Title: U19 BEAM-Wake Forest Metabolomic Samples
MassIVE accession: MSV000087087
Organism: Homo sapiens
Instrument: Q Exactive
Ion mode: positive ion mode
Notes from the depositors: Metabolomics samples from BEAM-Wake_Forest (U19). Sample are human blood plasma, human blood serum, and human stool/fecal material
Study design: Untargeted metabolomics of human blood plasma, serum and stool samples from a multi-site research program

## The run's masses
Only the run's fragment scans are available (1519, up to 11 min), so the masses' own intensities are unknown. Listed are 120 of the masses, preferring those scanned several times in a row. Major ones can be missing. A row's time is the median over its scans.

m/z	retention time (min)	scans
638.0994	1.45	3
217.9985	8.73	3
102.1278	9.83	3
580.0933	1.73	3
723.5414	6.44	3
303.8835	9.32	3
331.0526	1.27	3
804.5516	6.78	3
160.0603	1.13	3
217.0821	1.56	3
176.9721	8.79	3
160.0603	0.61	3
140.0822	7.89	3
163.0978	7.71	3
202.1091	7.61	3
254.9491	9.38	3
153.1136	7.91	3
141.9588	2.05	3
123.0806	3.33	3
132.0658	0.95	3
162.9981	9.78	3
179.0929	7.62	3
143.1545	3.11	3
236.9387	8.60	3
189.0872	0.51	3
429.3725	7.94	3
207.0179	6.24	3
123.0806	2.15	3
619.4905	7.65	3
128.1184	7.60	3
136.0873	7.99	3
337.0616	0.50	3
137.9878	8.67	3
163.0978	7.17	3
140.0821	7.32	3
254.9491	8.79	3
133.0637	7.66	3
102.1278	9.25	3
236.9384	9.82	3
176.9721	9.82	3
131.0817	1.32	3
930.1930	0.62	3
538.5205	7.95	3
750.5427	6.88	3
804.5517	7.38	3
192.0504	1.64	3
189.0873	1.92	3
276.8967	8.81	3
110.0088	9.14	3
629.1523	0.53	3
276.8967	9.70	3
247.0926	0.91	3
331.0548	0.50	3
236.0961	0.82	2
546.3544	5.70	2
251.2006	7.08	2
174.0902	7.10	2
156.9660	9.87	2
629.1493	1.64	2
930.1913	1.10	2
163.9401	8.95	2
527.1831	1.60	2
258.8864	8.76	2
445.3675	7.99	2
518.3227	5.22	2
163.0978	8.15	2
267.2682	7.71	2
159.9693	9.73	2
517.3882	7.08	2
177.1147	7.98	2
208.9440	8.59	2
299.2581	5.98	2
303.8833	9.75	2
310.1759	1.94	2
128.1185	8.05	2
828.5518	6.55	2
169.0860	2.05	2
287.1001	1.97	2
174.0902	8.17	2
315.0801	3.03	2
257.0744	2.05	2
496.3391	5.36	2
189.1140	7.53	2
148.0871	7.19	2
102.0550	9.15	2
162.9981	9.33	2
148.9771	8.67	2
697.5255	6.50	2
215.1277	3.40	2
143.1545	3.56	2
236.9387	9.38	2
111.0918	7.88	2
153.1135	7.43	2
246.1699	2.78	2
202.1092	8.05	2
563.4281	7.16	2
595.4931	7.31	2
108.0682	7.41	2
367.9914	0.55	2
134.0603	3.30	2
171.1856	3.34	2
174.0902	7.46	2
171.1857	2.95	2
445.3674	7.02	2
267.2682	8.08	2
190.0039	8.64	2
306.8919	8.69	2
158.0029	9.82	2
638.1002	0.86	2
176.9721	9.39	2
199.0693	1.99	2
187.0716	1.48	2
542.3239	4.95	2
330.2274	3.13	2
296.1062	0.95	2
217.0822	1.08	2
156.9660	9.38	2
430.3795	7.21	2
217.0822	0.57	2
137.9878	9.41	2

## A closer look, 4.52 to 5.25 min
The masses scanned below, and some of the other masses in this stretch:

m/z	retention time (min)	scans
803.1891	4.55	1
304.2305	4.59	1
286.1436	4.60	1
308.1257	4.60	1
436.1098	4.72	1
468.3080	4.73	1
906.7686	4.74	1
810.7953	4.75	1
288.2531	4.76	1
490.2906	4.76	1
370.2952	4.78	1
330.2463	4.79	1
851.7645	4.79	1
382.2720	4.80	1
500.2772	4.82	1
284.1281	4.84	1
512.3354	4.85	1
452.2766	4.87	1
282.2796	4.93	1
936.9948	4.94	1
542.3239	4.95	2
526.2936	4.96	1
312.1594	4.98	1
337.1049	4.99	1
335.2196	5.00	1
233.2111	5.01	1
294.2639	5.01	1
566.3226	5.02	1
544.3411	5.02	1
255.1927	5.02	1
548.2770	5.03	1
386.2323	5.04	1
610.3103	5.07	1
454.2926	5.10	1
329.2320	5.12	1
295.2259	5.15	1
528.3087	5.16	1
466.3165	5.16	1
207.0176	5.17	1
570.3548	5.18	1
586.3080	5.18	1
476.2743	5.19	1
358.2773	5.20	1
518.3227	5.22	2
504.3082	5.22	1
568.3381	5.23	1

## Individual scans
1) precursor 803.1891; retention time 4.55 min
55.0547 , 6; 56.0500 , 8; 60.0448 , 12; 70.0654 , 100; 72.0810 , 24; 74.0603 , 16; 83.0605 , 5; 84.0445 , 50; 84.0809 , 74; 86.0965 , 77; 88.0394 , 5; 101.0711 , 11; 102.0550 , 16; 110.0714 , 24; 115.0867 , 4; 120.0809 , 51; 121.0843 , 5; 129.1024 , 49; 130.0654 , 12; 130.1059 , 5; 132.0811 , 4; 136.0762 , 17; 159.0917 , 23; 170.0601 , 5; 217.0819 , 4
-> Small ions: 120.0809 C8H10N+, 86.0965 C5H12N+, 84.0809 C5H10N+, 84.0445 C4H6NO+, 70.0654 C4H8N+. No formula scored well. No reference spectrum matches.

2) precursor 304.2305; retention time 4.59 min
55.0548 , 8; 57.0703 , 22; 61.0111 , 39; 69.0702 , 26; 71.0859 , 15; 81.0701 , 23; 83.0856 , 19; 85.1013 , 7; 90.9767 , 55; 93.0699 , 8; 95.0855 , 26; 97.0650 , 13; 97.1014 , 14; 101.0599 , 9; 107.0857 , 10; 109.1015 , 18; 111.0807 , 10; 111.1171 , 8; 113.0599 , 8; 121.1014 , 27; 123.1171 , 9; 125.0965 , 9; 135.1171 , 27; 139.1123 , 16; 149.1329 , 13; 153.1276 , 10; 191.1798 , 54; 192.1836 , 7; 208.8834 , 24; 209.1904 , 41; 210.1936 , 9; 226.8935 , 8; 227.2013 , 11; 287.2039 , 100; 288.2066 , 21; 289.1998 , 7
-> Assigned product ions: 287.2039 C16H31O2S+, 191.1798 C14H23+. Ion formula C16H34NO2S+; adduct and structure open.

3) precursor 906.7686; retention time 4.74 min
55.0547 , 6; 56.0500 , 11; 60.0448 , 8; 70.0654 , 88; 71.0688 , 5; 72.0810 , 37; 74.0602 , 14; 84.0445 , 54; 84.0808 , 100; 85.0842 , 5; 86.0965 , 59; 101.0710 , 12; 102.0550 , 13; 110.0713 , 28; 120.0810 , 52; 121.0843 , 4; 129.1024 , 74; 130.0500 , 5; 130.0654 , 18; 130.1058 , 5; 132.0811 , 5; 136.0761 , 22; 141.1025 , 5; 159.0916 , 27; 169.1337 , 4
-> Small ions: 129.1024 C6H13N2O+, 86.0965 C5H12N+, 84.0808 C5H10N+, 84.0445 C4H6NO+, 70.0654 C4H8N+. No formula scored well. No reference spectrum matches.

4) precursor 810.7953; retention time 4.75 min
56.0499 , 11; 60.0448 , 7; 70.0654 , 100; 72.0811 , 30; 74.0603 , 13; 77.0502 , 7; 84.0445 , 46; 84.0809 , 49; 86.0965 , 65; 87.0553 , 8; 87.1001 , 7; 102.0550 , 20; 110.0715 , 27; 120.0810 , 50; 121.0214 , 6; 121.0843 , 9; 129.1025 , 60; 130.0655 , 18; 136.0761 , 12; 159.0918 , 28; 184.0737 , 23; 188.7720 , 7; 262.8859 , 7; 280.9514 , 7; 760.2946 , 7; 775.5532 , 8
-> Small ions: 129.1025 C6H13N2O+, 120.0810 C8H10N+, 86.0965 C5H12N+, 84.0809 C5H10N+, 70.0654 C4H8N+. No formula scored well. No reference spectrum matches.

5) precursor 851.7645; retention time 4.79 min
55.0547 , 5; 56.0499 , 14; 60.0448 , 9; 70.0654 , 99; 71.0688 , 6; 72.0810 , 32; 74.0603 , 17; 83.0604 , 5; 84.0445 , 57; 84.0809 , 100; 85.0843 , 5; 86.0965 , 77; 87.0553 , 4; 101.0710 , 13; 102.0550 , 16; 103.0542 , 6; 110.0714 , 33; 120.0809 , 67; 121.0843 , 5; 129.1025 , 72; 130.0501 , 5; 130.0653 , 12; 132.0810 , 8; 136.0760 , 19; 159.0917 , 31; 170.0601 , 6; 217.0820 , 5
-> Small ions: 129.1025 C6H13N2O+, 120.0809 C8H10N+, 86.0965 C5H12N+, 84.0809 C5H10N+, 70.0654 C4H8N+. No formula scored well. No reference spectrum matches.

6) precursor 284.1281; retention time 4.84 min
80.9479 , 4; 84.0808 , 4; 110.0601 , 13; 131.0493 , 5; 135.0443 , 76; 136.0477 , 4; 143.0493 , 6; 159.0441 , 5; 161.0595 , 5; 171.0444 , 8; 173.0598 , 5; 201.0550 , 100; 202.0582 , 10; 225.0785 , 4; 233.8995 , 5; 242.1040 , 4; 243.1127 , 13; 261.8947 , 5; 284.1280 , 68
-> Ion C17H18NO3+, likely [M+H]+ of C17H17NO3; structure open. Class: Benzodioxoles.
Candidates for C17H17NO3 [M+H]+, with the chance of each: 0.15 O=C(C=CC=Cc1ccc2c(c1)OCO2)N1C=CCCC1 (in silico); 0.85 not listed

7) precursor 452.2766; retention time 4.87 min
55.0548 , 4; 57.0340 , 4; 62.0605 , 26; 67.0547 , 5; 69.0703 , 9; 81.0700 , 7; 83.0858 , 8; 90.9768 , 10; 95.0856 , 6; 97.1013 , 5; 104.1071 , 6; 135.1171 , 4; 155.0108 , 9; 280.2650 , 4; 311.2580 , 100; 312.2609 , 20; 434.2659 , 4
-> Fragments: 311.2580 C19H35O3+, 155.0108 C3H8O5P+, 83.0858 C6H11+, 81.0700 C6H9+, 69.0703 C5H9+, 62.0605 C2H8NO+. [M+H]+ of LPE 16:1, C21H42NO7P (rule-based lipid annotation). Double-bond position and branching are not determined.

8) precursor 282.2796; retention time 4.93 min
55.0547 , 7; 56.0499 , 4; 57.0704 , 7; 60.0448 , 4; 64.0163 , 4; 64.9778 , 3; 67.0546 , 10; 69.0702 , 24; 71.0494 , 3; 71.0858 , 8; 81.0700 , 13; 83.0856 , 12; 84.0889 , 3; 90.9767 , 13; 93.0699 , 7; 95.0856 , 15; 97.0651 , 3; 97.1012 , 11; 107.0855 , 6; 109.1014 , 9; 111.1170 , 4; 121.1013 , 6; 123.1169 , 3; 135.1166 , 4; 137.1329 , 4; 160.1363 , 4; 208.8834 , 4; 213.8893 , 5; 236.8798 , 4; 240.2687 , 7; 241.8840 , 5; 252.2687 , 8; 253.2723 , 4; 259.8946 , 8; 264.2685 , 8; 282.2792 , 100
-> Assigned product ions: 95.0856 C7H11+, 81.0700 C6H9+, 69.0702 C5H9+. Ion formula C18H36NO+; adduct and structure open.
Candidates for C18H35NO [M+H]+, with the chance of each: 0.20 2-aminooctadec-9-enal, CCCCCCCCC=CCCCCCCC(N)C=O; 0.80 not listed

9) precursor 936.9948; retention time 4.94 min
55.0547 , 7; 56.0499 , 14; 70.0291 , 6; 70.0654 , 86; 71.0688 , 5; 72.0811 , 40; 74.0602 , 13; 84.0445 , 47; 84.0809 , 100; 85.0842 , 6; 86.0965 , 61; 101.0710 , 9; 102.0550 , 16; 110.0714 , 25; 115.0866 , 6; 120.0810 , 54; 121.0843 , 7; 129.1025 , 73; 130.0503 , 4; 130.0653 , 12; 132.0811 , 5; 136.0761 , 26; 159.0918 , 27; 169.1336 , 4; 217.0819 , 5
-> Small ions: 129.1025 C6H13N2O+, 120.0810 C8H10N+, 86.0965 C5H12N+, 84.0809 C5H10N+, 70.0654 C4H8N+. No formula scored well. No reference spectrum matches.

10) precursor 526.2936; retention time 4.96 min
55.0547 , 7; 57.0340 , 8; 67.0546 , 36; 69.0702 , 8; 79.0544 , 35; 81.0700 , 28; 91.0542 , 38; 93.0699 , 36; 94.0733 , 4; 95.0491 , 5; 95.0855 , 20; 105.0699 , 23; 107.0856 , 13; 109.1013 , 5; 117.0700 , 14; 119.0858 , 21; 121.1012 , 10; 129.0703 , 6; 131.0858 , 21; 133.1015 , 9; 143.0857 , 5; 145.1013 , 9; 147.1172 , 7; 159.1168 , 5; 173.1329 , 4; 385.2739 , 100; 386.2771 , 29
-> LPE 22:6, C27H44NO7P, [M+H]+; lysophosphatidylethanolamine by its class-specific fragments.

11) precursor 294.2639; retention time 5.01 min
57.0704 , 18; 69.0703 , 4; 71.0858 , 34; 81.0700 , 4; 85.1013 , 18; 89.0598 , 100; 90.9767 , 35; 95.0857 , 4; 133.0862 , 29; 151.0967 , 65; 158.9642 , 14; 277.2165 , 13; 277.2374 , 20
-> Ion C15H36NO4+, likely [M+NH4]+ of C15H32O4; structure open.
Candidates for C15H32O4 [M+NH4]+, with the chance of each: 0.49 2-[2-(2-nonoxyethoxy)ethoxy]ethanol, CCCCCCCCCOCCOCCOCCO; 0.04 2-[2-[2-(7-methyloctoxy)ethoxy]ethoxy]ethanol, CC(C)CCCCCCOCCOCCOCCO; 0.04 2-[2-[2-(6-methyloctoxy)ethoxy]ethoxy]ethanol, CCC(C)CCCCCOCCOCCOCCO; 0.43 not listed

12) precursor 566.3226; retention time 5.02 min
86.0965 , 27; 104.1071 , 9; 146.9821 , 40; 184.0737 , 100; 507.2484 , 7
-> Ion formula C28H50NNaO7P+; adduct and structure open.

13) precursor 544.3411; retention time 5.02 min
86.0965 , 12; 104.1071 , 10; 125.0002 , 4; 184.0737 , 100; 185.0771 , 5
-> lysophosphatidylcholine; LPC 20:4; C28H50NO7P; [M+H]+. The chain is known only by its carbons and double bonds.

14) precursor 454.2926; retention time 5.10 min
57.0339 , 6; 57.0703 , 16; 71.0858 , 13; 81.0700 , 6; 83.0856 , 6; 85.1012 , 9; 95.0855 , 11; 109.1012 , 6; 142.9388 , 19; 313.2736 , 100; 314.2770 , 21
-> Assigned product ions: 313.2736 C19H37O3+, 95.0855 C7H11+, 85.1012 C6H13+, 71.0858 C5H11+, 57.0703 C4H9+, 57.0339 C3H5O+. Lipid: LPE 16:0 (C21H44NO7P, [M+H]+). Branching and the place of the chain on the backbone are not determined.

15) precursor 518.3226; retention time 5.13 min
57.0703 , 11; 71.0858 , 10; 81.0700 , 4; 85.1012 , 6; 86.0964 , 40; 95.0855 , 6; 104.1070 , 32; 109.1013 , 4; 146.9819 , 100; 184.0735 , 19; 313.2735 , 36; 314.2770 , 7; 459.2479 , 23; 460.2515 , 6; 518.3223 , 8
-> LPC 16:0, C24H50NO7P, [M+Na]+ (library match).

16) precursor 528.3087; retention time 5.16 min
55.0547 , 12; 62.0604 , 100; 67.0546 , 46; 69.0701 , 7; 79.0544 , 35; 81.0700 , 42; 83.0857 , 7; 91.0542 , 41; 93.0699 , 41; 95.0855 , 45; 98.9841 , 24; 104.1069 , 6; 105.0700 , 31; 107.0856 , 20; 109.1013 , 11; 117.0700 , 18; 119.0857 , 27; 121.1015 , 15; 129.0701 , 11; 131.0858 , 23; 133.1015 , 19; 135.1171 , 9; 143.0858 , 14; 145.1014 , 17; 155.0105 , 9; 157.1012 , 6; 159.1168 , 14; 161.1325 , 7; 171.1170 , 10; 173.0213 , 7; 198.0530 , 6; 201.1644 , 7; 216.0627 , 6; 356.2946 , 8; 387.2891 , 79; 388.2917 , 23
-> Fragment formulas: 387.2891 C25H39O3+, 95.0855 C7H11+, 93.0699 C7H9+, 81.0700 C6H9+, 67.0546 C5H7+, 62.0604 C2H8NO+. LPE 22:5, C27H46NO7P, [M+H]+; lysophosphatidylethanolamine by its class-specific fragments.

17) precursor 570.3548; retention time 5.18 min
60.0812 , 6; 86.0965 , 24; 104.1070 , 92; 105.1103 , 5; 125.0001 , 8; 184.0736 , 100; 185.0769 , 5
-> Level 3: LPC 22:5 | C30H52NO7P | [M+H]+.

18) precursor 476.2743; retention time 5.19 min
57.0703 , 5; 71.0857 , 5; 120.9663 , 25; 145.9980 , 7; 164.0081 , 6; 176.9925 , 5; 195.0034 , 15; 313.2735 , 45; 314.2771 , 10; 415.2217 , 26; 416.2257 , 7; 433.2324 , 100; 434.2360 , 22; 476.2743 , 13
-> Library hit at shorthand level: LPE 16:0 | C21H44NO7P | [M+Na]+.

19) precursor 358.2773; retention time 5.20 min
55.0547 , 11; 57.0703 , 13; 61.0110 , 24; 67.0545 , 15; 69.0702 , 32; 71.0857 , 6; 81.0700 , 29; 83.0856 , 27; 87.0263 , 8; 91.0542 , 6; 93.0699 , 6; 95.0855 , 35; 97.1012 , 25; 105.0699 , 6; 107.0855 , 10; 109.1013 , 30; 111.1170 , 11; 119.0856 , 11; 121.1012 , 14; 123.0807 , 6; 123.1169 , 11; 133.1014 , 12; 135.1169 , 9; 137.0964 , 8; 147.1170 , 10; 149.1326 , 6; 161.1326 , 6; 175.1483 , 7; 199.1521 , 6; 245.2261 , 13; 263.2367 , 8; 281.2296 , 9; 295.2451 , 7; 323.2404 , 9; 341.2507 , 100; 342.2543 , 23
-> Tentative composition C20H40NO2S+. This ion alone may not settle the call.

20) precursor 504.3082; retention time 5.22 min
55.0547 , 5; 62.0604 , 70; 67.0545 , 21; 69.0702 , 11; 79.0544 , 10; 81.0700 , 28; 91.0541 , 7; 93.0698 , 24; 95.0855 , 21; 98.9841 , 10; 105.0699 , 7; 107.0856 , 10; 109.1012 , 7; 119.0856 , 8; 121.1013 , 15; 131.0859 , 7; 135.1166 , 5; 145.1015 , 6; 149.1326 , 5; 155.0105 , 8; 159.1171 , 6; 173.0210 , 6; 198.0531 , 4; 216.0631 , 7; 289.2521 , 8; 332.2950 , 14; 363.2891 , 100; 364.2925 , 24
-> Fragments are those of a lysophosphatidylethanolamine. Mass fits LPE 20:3, C25H46NO7P, as [M+H]+.

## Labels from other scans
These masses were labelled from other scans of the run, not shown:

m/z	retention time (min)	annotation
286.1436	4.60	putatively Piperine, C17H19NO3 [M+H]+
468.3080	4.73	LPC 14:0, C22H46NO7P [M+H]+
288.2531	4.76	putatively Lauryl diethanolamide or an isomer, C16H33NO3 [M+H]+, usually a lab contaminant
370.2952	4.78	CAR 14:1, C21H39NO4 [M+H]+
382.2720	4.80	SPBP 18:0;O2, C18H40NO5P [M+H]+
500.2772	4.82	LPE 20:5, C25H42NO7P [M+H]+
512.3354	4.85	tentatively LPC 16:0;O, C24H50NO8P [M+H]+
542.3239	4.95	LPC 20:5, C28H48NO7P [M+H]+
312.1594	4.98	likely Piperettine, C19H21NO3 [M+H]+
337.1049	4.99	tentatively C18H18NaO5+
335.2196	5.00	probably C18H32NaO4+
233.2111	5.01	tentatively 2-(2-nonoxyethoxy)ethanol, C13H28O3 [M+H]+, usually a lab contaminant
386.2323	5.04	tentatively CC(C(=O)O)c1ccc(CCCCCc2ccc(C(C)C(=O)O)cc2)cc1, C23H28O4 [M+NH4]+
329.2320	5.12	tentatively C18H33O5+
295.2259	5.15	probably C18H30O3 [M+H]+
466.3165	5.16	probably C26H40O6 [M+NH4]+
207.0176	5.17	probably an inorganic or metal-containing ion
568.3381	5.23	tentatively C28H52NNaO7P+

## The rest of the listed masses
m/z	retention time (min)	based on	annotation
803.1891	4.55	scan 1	unknown
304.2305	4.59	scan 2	C16H34NO2S+
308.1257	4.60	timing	probably [M+Na]+ of the molecule that gives 286.1436 (putatively Piperine)
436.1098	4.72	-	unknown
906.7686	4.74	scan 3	unknown
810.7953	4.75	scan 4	unknown
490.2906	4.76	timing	probably [M+Na]+ of the molecule that gives 468.3080 (LPC 14:0)
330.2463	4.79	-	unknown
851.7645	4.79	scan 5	unknown
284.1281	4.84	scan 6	probably C17H17NO3 [M+H]+
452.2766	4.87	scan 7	LPE 16:1, C21H42NO7P [M+H]+
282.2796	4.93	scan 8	C18H36NO+
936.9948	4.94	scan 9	unknown
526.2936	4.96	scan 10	LPE 22:6, C27H44NO7P [M+H]+
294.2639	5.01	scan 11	probably C15H32O4 [M+NH4]+
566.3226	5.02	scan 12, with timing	probably [M+Na]+ of the molecule that gives 544.3411 (LPC 20:4)
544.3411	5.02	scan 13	LPC 20:4, C28H50NO7P [M+H]+
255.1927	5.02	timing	probably [M+Na]+ of the molecule that gives 233.2111 (tentatively 2-(2-nonoxyethoxy)ethanol), usually a lab contaminant
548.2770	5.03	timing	probably [M+Na]+ of the molecule that gives 526.2936 (LPE 22:6)
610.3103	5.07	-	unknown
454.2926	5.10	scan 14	LPE 16:0, C21H44NO7P [M+H]+
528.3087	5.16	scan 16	LPE 22:5, C27H46NO7P [M+H]+
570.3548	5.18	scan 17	LPC 22:5, C30H52NO7P [M+H]+
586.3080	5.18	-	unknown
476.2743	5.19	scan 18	putatively LPE 16:0, C21H44NO7P [M+Na]+
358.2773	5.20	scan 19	tentatively C20H40NO2S+
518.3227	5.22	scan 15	putatively LPC 16:0, C24H50NO7P [M+Na]+
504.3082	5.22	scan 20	LPE 20:3, C25H46NO7P [M+H]+

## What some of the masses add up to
- At 4.60 min, 2 masses probably come from one molecule, putatively Piperine (C17H19NO3): 286.1436 [M+H]+ and 308.1257 [M+Na]+.
- At 4.73 min, 2 masses probably come from one molecule, LPC 14:0 (C22H46NO7P): 468.3080 [M+H]+ and 490.2906 [M+Na]+.
- At 4.96 min, 2 masses probably come from one molecule, LPE 22:6 (C27H44NO7P): 526.2936 [M+H]+ and 548.2770 [M+Na]+.
- At 5.01 min, 2 masses probably come from one molecule, tentatively 2-(2-nonoxyethoxy)ethanol (C13H28O3), usually a lab contaminant: 233.2111 [M+H]+ and 255.1927 [M+Na]+.
- At 5.02 min, 2 masses probably come from one molecule, LPC 20:4 (C28H50NO7P): 544.3411 [M+H]+ and 566.3226 [M+Na]+.